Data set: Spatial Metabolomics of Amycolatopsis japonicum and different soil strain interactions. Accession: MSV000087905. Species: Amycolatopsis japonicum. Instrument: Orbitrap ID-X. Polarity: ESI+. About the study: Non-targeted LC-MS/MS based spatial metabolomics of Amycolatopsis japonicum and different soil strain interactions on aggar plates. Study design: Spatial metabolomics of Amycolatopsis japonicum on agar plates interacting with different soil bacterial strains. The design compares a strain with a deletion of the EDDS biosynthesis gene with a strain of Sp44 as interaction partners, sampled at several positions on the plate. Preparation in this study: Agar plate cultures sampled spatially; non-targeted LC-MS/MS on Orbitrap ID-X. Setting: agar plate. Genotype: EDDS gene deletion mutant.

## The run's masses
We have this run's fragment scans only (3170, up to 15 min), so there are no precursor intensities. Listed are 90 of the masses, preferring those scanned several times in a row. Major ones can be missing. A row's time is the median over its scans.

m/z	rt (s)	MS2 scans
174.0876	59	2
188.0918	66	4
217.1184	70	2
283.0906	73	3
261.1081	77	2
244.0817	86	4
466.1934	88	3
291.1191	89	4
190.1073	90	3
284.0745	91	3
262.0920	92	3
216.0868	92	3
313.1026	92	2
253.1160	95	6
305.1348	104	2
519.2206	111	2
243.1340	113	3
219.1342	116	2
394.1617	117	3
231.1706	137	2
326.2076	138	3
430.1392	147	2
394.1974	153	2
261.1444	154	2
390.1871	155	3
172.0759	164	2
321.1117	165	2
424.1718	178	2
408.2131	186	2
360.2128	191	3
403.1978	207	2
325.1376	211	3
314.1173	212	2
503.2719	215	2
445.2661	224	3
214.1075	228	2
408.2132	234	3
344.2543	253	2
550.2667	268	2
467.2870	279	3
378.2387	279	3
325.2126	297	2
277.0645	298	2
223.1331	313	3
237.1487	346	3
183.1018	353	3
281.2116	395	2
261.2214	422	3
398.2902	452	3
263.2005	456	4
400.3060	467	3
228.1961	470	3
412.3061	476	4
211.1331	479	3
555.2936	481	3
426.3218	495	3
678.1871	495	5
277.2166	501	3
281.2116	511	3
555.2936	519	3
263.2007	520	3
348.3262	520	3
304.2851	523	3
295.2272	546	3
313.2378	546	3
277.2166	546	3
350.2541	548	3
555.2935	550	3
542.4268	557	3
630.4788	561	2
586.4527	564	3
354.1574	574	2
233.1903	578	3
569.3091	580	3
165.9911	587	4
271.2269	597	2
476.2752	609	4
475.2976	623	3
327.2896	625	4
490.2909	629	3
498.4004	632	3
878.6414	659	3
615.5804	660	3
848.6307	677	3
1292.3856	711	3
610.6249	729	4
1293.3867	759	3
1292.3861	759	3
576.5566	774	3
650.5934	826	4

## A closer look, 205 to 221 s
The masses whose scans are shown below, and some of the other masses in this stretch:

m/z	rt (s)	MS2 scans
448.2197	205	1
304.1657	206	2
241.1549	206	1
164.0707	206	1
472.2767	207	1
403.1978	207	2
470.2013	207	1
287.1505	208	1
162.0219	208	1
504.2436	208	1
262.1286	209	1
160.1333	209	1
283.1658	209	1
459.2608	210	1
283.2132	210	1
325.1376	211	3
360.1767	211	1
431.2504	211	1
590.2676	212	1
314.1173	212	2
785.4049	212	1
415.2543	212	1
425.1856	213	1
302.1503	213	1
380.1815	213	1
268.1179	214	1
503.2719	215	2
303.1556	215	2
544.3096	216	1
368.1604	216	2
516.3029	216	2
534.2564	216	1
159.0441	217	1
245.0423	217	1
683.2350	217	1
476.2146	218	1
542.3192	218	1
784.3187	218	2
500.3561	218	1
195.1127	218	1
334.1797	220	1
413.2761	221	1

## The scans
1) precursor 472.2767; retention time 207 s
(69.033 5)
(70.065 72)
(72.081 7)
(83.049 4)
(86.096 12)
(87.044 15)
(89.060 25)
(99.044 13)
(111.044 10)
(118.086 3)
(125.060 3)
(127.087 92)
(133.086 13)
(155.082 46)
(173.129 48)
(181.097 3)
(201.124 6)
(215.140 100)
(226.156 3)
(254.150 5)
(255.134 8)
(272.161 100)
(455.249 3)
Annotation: Likely formula C21H37N5O7 ([M+H]+, ion C21H38N5O7+). (p = 0.91).
Peaks:
- 272.161 C12H22N3O4+
- 255.134 C12H19N2O4+
- 254.150 C12H20N3O3+
- 215.140 C10H19N2O3+
- 201.124 C9H17N2O3+
- 173.129 C8H17N2O2+
- 155.082 C7H11N2O2+
- 133.086 C6H13O3+
- 127.087 C6H11N2O+
- 111.044 C6H7O2+
- 99.044 C5H7O2+
- 89.060 C4H9O2+
- 87.044 C4H7O2+
- 86.096 C5H12N+
- 72.081 C4H10N+
- 70.065 C4H8N+
- 69.033 C4H5O+

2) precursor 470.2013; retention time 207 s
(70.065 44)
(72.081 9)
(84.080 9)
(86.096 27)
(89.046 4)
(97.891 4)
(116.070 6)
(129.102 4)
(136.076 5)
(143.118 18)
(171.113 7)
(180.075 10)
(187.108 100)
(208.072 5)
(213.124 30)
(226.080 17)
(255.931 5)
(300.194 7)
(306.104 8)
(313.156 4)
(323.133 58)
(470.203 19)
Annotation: Likely formula C21H29N5O6 ([M+Na]+, ion C21H29N5NaO6+). This scan alone may not settle the call. (p = 0.92).
Chance of each structure for C21H29N5O6 [M+Na]+:
- CC(NC(=O)C(N)CC(N)=O)C(=O)N1CCCC1C(=O)NC(Cc1ccccc1)C(=O)O (in silico): 15%
- NCC(=O)NC(CCC(N)=O)C(=O)N1CCCC1C(=O)NC(Cc1ccccc1)C(=O)O: 5%
- other: 80%
Peaks:
- 470.203 C21H29N5NaO6+ precursor
- 323.133 C12H20N4NaO5+
- 300.194 C17H27NNaO2+
- 226.080 C7H13N3NaO4+
- 213.124 C10H17N2O3+
- 208.072 C9H10N3O3+
- 187.108 C8H15N2O3+
- 143.118 C7H15N2O+
- 136.076 C8H10NO+
- 116.070 C5H10NO2+
- 86.096 C5H12N+
- 84.080 C5H10N+
- 72.081 C4H10N+
- 70.065 C4H8N+

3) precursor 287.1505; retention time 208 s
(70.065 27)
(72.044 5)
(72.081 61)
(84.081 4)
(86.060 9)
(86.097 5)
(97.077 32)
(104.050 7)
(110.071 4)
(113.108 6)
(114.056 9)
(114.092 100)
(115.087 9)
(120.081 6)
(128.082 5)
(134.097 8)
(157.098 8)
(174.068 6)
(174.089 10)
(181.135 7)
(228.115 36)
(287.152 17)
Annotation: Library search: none. No confident formula. By mass alone: 157.098 C7H13N2O2+, 120.081 C8H10N+, 115.087 C5H11N2O+, 97.077 C5H9N2+, 86.060 C4H8NO+, 72.081 C4H10N+, 72.044 C3H6NO+, 70.065 C4H8N+. Commonly read as 70.065 (proline immonium), though other structures fit.

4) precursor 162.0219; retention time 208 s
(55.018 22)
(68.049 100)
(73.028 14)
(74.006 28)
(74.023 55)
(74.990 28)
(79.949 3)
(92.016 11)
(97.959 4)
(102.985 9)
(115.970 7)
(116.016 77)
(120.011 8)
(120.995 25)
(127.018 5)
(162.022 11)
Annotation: Ion formula C5H8NO3S+; adduct and structure open. (p = 0.99).
Peaks:
- 162.022 C5H8NO3S+ precursor
- 120.995 C3H5O3S+ (C2H3N lost)
- 120.011 C3H6NO2S+ (C2H2O lost)
- 116.016 C4H6NOS+ (CH2O2 lost)
- 102.985 C3H3O2S+ (C2H5NO lost)
- 92.016 C2H6NOS+ (C3H2O2 lost)
- 74.990 C2H3OS+ (C3H5NO2 lost)
- 74.023 C2H4NO2+ (C3H4OS lost)
- 74.006 C2H4NS+ (C3H4O3 lost)
- 73.028 C3H5O2+ (C2H3NOS lost)
- 68.049 C4H6N+ (CH2O3S lost)
- 55.018 C3H3O+

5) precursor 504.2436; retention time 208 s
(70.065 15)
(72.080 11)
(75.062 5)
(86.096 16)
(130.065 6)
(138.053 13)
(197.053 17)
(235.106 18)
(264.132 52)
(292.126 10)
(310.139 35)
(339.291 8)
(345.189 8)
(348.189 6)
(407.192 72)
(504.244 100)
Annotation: Likely formula C22H35N5O7 ([M+Na]+, ion C22H35N5NaO7+). (p = 0.98).
Chance of each structure for C22H35N5O7 [M+Na]+:
- CCC(C)C(NC(=O)C(CC(N)=O)NC(C)=O)C(=O)N1CCCC1C(=O)N1CCCC1C(=O)O (in silico): 11%
- CCC(C)C(NC(=O)C(CCC(N)=O)NC=O)C(=O)N1CCCC1C(=O)N1CCCC1C(=O)O (in silico): 4%
- CC(=O)NC(CC(N)=O)C(=O)NC(CC(C)C)C(=O)N1CCCC1C(=O)N1CCCC1C(=O)O (in silico): 3%
- other: 82%
Peaks:
- 504.244 C22H35N5NaO7+ precursor
- 407.192 C19H27N4O6+ (C3H8NNaO lost)
- 348.189 C16H27N3NaO4+
- 310.139 C14H20N3O5+
- 264.132 C11H19N3NaO3+
- 235.106 C10H16N2NaO3+
- 197.053 C6H10N2NaO4+
- 138.053 C5H9NNaO2+
- 130.065 C9H8N+
- 86.096 C5H12N+
- 72.080 C4H10N+
- 70.065 C4H8N+

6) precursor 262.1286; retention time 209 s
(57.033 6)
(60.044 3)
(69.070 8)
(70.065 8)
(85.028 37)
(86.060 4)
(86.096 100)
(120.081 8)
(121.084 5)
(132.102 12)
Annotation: Likely formula C11H19NO6 ([M+H]+, ion C11H20NO6+). (p = 0.98).
Chance of each structure for C11H19NO6 [M+H]+:
- CC(C)CC(NC(=O)CCC(O)C(=O)O)C(=O)O (in silico): 15%
- other: 85%
Peaks:
- 132.102 C6H14NO2+
- 120.081 C8H10N+
- 86.096 C5H12N+
- 85.028 C4H5O2+
- 70.065 C4H8N+
- 69.070 C5H9+
- 57.033 C3H5O+

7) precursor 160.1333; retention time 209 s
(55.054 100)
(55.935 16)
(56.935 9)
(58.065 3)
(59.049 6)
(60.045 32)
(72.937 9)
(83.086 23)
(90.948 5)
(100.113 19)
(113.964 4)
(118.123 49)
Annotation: Ion formula C8H18NO2+; adduct and structure open. (p = 1.00).
Peaks:
- 118.123 C6H16NO+ (C2H2O lost)
- 100.113 C6H14N+ (C2H4O2 lost)
- 83.086 C6H11+ (C2H7NO2 lost)
- 60.045 C2H6NO+
- 59.049 C3H7O+
- 55.054 C4H7+

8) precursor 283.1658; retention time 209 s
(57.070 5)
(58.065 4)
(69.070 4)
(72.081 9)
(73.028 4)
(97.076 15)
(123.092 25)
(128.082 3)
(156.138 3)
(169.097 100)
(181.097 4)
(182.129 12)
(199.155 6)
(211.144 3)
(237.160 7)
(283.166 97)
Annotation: Ion formula C14H23N2O4+; adduct and structure open. (p = 0.99).
Peaks:
- 283.166 C14H23N2O4+ precursor
- 237.160 C13H21N2O2+ (CH2O2 lost)
- 181.097 C9H13N2O2+
- 169.097 C8H13N2O2+
- 123.092 C7H11N2+
- 97.076 C5H9N2+
- 72.081 C4H10N+
- 57.070 C4H9+

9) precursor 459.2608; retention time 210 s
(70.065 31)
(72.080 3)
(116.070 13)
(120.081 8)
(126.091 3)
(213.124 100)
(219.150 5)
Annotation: Ion formula C24H35N4O5+; adduct and structure open. (p = 1.00).
Peaks:
- 219.150 C13H19N2O+
- 213.124 C10H17N2O3+
- 120.081 C8H10N+
- 116.070 C5H10NO2+
- 70.065 C4H8N+

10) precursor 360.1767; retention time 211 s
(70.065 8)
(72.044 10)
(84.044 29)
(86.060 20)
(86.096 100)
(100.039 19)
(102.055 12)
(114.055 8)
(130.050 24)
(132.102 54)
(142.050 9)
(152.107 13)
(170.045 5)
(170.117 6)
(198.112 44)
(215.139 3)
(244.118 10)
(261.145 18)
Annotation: Likely formula C15H25N3O7 ([M+H]+, ion C15H26N3O7+). (p = 0.97). Class: Carboxylic acids and derivatives.
Chance of each structure for C15H25N3O7 [M+H]+:
- CC(=O)NCC(=O)NC(CCC(=O)NC(CC(C)C)C(=O)O)C(=O)O (in silico): 12%
- other: 88%
Peaks:
- 261.145 C11H21N2O5+ (C4H5NO2 lost)
- 244.118 C11H18NO5+
- 198.112 C10H16NO3+
- 170.117 C9H16NO2+
- 170.045 C7H8NO4+
- 152.107 C9H14NO+
- 142.050 C6H8NO3+
- 132.102 C6H14NO2+
- 130.050 C5H8NO3+
- 114.055 C5H8NO2+
- 102.055 C4H8NO2+
- 100.039 C4H6NO2+
- 86.096 C5H12N+
- 86.060 C4H8NO+
- 84.044 C4H6NO+
- 72.044 C3H6NO+
- 70.065 C4H8N+

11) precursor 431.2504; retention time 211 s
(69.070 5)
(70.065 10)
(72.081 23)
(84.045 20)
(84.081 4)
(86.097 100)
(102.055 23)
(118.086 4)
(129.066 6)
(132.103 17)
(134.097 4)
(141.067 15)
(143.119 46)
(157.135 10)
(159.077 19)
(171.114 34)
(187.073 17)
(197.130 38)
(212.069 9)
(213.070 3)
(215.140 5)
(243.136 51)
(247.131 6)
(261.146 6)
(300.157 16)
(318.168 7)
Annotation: Likely formula C19H34N4O7 ([M+H]+, ion C19H35N4O7+). This scan alone may not settle the call. (p = 0.92).
Peaks:
- 143.119 C7H15N2O+
- 141.067 C6H9N2O2+
- 134.097 C9H12N+
- 129.066 C5H9N2O2+
- 102.055 C4H8NO2+
- 86.097 C5H12N+
- 84.045 C4H6NO+
- 72.081 C4H10N+
- 70.065 C4H8N+
- 69.070 C5H9+

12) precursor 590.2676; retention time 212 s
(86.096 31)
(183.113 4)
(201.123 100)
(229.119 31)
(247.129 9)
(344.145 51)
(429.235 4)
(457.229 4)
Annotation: Likely formula C24H39N5O12 ([M+H]+, ion C24H40N5O12+). (p = 0.99).
Peaks:
- 344.145 C14H22N3O7+
- 247.129 C10H19N2O5+
- 229.119 C10H17N2O4+
- 201.123 C9H17N2O3+
- 86.096 C5H12N+

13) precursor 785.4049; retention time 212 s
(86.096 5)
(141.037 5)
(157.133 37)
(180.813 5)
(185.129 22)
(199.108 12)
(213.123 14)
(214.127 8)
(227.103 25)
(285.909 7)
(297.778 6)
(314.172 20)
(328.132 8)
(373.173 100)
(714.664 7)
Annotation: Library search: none. No confident formula. By mass alone: 157.133 C8H17N2O+, 86.096 C5H12N+.

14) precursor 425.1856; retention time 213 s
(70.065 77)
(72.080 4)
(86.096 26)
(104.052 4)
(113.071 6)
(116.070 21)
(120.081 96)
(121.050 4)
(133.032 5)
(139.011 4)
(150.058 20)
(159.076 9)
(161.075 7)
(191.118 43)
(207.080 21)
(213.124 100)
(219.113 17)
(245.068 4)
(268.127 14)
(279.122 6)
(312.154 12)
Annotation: Likely formula C19H28N4O5S ([M+H]+, ion C19H29N4O5S+). (p = 0.99).
Chance of each structure for C19H28N4O5S [M+H]+:
- CSCCC(NC(=O)CNC(=O)C(C)NC(=O)C(N)Cc1ccccc1)C(=O)O (in silico): 20%
- other: 80%
Peaks:
- 312.154 C14H22N3O5+
- 279.122 C15H19O5+
- 219.113 C12H15N2O2+
- 213.124 C10H17N2O3+
- 191.118 C11H15N2O+
- 161.075 C6H13N2OS+
- 159.076 C6H11N2O3+
- 150.058 C5H12NO2S+
- 133.032 C5H9O2S+
- 120.081 C8H10N+
- 116.070 C5H10NO2+
- 113.071 C5H9N2O+
- 104.052 C4H10NS+
- 86.096 C5H12N+
- 72.080 C4H10N+
- 70.065 C4H8N+

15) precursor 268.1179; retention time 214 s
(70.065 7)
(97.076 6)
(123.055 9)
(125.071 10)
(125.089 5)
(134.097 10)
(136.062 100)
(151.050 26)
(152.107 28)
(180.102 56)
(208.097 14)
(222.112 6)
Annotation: Tentative composition C13H18NO5+. Another ion of the same compound would help confirm this.

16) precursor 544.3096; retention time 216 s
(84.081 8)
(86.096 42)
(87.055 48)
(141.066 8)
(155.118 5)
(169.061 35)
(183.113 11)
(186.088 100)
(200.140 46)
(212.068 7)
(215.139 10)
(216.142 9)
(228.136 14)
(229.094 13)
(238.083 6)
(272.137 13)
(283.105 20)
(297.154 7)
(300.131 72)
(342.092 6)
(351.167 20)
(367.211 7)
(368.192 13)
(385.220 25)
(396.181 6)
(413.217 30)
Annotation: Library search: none. No confident formula. By mass alone: 169.061 C7H9N2O3+, 141.066 C6H9N2O2+, 87.055 C3H7N2O+, 86.096 C5H12N+, 84.081 C5H10N+. Commonly read as 86.096 (leucine or isoleucine immonium), though other structures fit.

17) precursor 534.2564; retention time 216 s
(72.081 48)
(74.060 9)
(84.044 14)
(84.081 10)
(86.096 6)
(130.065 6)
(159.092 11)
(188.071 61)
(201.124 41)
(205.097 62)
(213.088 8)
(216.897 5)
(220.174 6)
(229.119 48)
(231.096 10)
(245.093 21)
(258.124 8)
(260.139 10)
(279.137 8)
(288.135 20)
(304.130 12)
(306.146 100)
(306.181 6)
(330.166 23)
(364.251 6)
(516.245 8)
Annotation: Likely formula C25H35N5O8 ([M+H]+, ion C25H36N5O8+). (p = 0.99).
Chance of each structure for C25H35N5O8 [M+H]+:
- CC(C)C(N)C(=O)NC(CCC(=O)O)C(=O)NC(C(=O)NC(Cc1c[nH]c2ccccc12)C(=O)O)C(C)O (in silico): 15%
- other: 85%
Peaks:
- 516.245 C25H34N5O7+ (H2O lost)
- 330.166 C14H24N3O6+
- 306.181 C16H24N3O3+
- 306.146 C17H22O5+•
- 304.130 C17H20O5+•
- 288.135 C15H18N3O3+
- 279.137 C19H19O2+
- 260.139 C14H18N3O2+
- 258.124 C14H16N3O2+
- 245.093 C13H13N2O3+
- 231.096 C7H13N5O4+•
- 229.119 C10H17N2O4+
- 205.097 C11H13N2O2+
- 201.124 C9H17N2O3+
- 188.071 C11H10NO2+
- 159.092 C10H11N2+
- 130.065 C9H8N+
- 86.096 C5H12N+
- 84.081 C5H10N+
- 84.044 C4H6NO+
- 74.060 C3H8NO+
- 72.081 C4H10N+

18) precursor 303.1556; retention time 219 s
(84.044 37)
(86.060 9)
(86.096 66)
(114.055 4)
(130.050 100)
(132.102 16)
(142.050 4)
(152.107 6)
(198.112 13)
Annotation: Likely formula C13H22N2O6 ([M+H]+, ion C13H23N2O6+). (p = 1.00).
Chance of each structure for C13H22N2O6 [M+H]+:
- CC(=O)NC(CCC(=O)NC(CC(C)C)C(=O)O)C(=O)O (in silico): 19%
- other: 81%
Peaks:
- 198.112 C10H16NO3+
- 152.107 C9H14NO+
- 132.102 C6H14NO2+
- 130.050 C5H8NO3+
- 114.055 C5H8NO2+
- 86.096 C5H12N+
- 86.060 C4H8NO+
- 84.044 C4H6NO+

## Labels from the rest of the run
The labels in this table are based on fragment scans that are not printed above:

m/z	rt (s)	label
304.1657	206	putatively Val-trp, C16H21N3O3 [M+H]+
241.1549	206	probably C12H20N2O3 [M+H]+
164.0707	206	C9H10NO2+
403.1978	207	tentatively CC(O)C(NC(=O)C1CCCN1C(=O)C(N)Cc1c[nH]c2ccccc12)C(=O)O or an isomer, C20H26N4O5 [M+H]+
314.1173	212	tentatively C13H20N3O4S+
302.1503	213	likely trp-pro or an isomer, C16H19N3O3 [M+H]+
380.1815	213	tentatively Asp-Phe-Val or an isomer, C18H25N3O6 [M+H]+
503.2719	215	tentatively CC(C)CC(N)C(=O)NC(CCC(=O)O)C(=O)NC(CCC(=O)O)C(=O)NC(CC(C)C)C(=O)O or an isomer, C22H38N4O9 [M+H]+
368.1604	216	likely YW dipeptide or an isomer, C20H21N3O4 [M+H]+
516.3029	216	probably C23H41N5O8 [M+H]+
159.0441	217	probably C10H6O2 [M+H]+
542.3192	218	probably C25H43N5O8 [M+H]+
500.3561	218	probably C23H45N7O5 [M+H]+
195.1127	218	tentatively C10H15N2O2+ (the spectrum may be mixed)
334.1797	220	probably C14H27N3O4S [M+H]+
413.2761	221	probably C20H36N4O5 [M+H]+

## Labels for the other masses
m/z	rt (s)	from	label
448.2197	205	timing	probably [M+H]+ of the molecule that gives 470.2013 (C21H29N5O6)
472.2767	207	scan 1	probably C21H37N5O7 [M+H]+
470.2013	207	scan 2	probably C21H29N5O6 [M+Na]+
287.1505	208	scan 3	not assigned
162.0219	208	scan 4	C5H8NO3S+
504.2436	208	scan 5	probably C22H35N5O7 [M+Na]+
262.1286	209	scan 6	probably C11H19NO6 [M+H]+
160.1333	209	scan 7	C8H18NO2+
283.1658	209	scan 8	C14H23N2O4+
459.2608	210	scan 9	C24H35N4O5+
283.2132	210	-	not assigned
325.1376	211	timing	probably [M+Na]+ of the molecule that gives 303.1556 (C13H22N2O6)
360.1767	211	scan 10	probably C15H25N3O7 [M+H]+
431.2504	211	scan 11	probably C19H34N4O7 [M+H]+
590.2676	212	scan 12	probably C24H39N5O12 [M+H]+
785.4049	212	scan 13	not assigned
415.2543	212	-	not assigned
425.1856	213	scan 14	probably C19H28N4O5S [M+H]+
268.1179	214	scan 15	tentatively C13H18NO5+
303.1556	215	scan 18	probably C13H22N2O6 [M+H]+
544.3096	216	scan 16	not assigned
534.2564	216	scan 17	probably C25H35N5O8 [M+H]+
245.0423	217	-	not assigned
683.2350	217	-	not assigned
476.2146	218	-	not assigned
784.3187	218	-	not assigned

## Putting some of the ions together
- At 207 s, 2 masses probably come from one molecule, C21H29N5O6: 470.2013 [M+Na]+ and 448.2197 [M+H]+.
- At 215 s, 2 masses probably come from one molecule, C13H22N2O6: 303.1556 [M+H]+ and 325.1376 [M+Na]+.